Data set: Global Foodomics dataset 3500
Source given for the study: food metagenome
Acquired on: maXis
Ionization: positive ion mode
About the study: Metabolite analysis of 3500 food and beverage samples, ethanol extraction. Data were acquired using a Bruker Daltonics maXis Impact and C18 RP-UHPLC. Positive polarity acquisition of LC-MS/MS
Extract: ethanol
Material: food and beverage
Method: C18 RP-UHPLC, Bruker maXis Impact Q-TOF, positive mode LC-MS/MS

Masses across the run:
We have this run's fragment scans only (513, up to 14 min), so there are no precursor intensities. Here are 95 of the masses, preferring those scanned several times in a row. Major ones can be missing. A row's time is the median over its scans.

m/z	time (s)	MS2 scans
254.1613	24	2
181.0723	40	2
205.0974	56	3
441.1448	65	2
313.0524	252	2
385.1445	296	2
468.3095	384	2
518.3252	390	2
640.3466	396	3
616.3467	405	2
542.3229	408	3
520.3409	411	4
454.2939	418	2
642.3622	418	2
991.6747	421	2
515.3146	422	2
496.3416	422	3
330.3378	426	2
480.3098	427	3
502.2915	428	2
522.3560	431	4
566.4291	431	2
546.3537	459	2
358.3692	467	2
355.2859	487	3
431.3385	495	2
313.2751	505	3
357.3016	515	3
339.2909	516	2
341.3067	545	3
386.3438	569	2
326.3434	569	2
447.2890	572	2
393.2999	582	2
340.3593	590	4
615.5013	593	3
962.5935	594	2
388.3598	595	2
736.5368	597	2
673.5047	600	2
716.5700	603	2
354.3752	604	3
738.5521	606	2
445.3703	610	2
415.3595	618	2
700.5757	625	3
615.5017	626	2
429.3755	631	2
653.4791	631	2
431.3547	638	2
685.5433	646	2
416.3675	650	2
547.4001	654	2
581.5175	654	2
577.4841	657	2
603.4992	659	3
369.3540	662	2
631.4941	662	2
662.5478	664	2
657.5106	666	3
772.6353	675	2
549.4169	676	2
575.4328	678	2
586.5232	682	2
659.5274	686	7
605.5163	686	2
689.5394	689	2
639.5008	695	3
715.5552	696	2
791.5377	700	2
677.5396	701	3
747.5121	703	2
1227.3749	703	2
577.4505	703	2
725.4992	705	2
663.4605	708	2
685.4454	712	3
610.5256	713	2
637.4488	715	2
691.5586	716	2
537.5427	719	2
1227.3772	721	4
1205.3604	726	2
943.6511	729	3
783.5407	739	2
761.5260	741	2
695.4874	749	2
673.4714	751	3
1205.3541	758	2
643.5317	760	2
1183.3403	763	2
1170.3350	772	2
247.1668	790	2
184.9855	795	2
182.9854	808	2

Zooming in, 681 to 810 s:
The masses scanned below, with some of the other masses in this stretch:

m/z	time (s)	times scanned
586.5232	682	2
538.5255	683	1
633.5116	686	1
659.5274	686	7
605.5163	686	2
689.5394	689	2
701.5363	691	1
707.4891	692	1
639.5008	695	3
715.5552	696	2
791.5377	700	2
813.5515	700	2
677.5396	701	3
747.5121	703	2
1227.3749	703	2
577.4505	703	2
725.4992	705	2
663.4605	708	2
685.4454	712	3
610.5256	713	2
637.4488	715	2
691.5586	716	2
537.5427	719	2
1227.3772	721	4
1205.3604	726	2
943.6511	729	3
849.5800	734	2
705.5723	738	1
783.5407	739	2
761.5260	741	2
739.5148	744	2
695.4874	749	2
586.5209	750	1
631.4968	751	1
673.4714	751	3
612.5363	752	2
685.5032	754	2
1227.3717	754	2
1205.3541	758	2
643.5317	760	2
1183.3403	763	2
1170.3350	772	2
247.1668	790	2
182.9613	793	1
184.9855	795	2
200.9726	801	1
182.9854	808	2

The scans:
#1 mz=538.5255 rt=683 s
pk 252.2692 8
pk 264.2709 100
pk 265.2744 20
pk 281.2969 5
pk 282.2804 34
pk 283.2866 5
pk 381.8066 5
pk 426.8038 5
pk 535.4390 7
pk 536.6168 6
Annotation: Composition C34H68NO3+; not identified further. This ion alone may not settle the call. Estimated probability 0.96.
Peak formulas, by exact mass:
  252.2692 C17H34N+
  264.2709 C18H34N+
  282.2804 C18H36NO+

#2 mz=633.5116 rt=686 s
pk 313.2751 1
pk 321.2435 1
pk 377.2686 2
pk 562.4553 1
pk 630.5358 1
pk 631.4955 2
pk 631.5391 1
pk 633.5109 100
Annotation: Tentative composition C34H69N2O8+. A better scan would help confirm this. Estimated probability 0.68.
Peak formulas, by exact mass:
  313.2751 C19H37O3+
  321.2435 C20H33O3+
  377.2686 C18H37N2O6+
  633.5109 precursor

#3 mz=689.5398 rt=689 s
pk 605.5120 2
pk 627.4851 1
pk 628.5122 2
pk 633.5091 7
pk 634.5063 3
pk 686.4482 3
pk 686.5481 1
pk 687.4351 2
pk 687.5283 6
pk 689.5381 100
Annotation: Reads as inorganic or metal-containing ion. Estimated probability 0.80.

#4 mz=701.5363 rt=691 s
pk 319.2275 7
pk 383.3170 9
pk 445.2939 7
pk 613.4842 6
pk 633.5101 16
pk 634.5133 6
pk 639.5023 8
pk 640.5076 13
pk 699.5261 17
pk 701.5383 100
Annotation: Tentative composition C41H74NaO7+. A better scan would help confirm this. Estimated probability 0.77.
Peak formulas, by exact mass:
  445.2939 C25H42NaO5+
  701.5383 precursor

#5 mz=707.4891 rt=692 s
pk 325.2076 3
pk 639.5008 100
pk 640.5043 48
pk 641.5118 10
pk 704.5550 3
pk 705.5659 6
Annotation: Tentative composition C42H68NaO7+. This ion alone may not settle the call. Estimated probability 0.74.

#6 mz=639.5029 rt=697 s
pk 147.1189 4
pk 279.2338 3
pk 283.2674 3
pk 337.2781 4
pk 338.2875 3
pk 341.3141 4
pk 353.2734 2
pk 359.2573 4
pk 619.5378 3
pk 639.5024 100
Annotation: Tentative composition C41H67O5+. A better scan would help confirm this.

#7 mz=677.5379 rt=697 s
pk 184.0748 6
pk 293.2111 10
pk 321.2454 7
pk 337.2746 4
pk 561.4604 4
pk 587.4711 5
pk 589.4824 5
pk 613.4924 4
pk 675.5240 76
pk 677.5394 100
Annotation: Tentative composition C39H74NaO7+.

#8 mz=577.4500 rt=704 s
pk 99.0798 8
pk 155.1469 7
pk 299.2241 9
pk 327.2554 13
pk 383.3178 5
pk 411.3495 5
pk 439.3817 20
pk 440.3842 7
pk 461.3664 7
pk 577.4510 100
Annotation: Candidate ion formulas, none certain: C35H61O6+, score 0.33.

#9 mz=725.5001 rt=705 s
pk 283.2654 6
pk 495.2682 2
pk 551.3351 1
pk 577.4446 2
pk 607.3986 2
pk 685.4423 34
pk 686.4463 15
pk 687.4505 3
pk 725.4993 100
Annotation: Tentative composition C39H73NaO8P+. What was isolated is the M+2 isotope of that ion.

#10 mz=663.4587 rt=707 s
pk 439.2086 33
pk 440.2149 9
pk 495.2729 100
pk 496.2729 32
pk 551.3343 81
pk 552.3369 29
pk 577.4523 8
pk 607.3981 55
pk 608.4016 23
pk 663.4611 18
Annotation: Level 2: Tris(2,4-di-tert-butylphenyl)phosphate | C42H63O4P | [M+H]+ | CC(C)(C)c1ccc(OP(=O)(Oc2ccc(C(C)(C)C)cc2C(C)(C)C)Oc2ccc(C(C)(C)C)cc2C(C)(C)C)c(C(C)(C)C)c1.
Peak formulas, by exact mass:
  551.3343 C34H48O4P+
  663.4611 precursor

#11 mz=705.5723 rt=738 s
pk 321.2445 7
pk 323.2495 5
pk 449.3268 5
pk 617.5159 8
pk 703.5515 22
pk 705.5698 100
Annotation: Tentative composition C41H78NaO7+. A better scan would help confirm this.

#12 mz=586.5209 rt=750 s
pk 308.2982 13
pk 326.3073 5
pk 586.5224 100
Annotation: Composition C36H69NNaO3+; not identified further. This ion alone may not settle the call.

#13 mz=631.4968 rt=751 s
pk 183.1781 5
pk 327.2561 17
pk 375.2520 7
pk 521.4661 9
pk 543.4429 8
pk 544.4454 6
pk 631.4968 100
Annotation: Tentative composition C37H68NaO6+. Estimated probability 0.64. Class: Glycerolipids.
Peak formulas, by exact mass:
  327.2561 C19H35O4+
  375.2520 C21H36NaO4+
  631.4968 precursor

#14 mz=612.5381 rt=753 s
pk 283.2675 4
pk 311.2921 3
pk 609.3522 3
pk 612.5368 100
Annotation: Composition C38H71NNaO3+; not identified further. This ion alone may not settle the call.

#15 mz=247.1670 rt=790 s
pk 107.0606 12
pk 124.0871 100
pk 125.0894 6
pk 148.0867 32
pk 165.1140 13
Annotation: Tentative composition C12H19N6+. Estimated probability 0.74.
Peak formulas, by exact mass:
  107.0606 C6H7N2+
  124.0871 C6H10N3+
  148.0867 C8H10N3+
  165.1140 C8H13N4+

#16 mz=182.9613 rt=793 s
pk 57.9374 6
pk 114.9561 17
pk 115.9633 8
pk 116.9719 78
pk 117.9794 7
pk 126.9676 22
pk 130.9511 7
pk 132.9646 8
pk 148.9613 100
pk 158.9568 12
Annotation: Reads as inorganic or metal-containing ion. Estimated probability 0.80.

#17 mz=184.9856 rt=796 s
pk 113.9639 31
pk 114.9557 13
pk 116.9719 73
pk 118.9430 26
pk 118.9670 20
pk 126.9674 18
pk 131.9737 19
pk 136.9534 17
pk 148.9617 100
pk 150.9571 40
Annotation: Reads as inorganic or metal-containing ion. Estimated probability 0.80.

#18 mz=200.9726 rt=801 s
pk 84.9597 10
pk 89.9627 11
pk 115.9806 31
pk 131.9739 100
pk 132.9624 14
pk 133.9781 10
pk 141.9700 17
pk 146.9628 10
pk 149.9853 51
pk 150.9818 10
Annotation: Reads as inorganic or metal-containing ion. Estimated probability 0.80.

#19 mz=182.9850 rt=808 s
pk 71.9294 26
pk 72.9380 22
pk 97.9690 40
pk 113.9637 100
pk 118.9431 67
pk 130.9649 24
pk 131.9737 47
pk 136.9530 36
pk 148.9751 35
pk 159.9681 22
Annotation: Reads as inorganic or metal-containing ion. Estimated probability 0.80.

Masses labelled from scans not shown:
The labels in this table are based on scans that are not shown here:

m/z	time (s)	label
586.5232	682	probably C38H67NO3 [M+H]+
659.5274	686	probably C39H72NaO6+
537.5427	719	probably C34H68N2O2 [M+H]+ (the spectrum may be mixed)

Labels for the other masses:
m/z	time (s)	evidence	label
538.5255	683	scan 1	probably C34H68NO3+
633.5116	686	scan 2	tentatively C34H69N2O8+
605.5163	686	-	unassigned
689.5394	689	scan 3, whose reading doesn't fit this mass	unassigned
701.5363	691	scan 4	tentatively C41H74NaO7+
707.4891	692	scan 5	tentatively C42H68NaO7+
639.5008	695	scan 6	tentatively C41H67O5+
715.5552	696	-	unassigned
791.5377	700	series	likely an ethoxylated polymer, in a series 44.026 Da apart in neutral mass
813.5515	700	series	likely an ethoxylated polymer, in a series 44.026 Da apart in neutral mass
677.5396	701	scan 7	tentatively C39H74NaO7+
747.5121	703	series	likely an ethoxylated polymer, in a series 44.026 Da apart in neutral mass
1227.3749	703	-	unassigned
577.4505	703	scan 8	unassigned
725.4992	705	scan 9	perhaps an isotope peak of C39H73NaO8P+, in a PEG-type series, so probably a contaminant
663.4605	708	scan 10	putatively Tris(2,4-di-tert-butylphenyl)phosphate, C42H63O4P [M+H]+, usually a lab contaminant
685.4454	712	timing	probably [M+Na]+ of the molecule that gives 663.4605 (putatively Tris(2,4-di-tert-butylphenyl)phosphate), usually a lab contaminant
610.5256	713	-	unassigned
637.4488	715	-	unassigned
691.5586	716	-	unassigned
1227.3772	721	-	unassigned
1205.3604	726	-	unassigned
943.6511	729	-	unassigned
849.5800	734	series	likely an ethoxylated polymer, in a series 44.026 Da apart in neutral mass
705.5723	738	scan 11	tentatively C41H78NaO7+
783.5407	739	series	likely an ethoxylated polymer, in a series 44.026 Da apart in neutral mass
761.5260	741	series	likely an ethoxylated polymer, in a series 44.026 Da apart in neutral mass
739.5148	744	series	likely an ethoxylated polymer, in a series 44.026 Da apart in neutral mass
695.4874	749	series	likely an ethoxylated polymer, in a series 44.026 Da apart in neutral mass
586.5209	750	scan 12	probably C36H69NNaO3+
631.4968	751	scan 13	tentatively C37H68NaO6+
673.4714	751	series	likely an ethoxylated polymer, in a series 44.026 Da apart in neutral mass
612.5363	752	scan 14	probably C38H71NNaO3+
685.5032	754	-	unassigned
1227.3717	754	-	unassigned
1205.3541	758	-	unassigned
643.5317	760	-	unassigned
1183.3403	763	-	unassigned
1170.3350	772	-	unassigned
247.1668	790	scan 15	tentatively C12H19N6+
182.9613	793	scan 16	probably an inorganic or metal-containing ion
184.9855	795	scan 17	probably an inorganic or metal-containing ion
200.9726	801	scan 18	probably an inorganic or metal-containing ion
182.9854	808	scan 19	probably an inorganic or metal-containing ion

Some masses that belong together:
- At 708 s, 2 masses probably come from one molecule, putatively Tris(2,4-di-tert-butylphenyl)phosphate (C42H63O4P), usually a lab contaminant: 663.4605 [M+H]+ and 685.4454 [M+Na]+.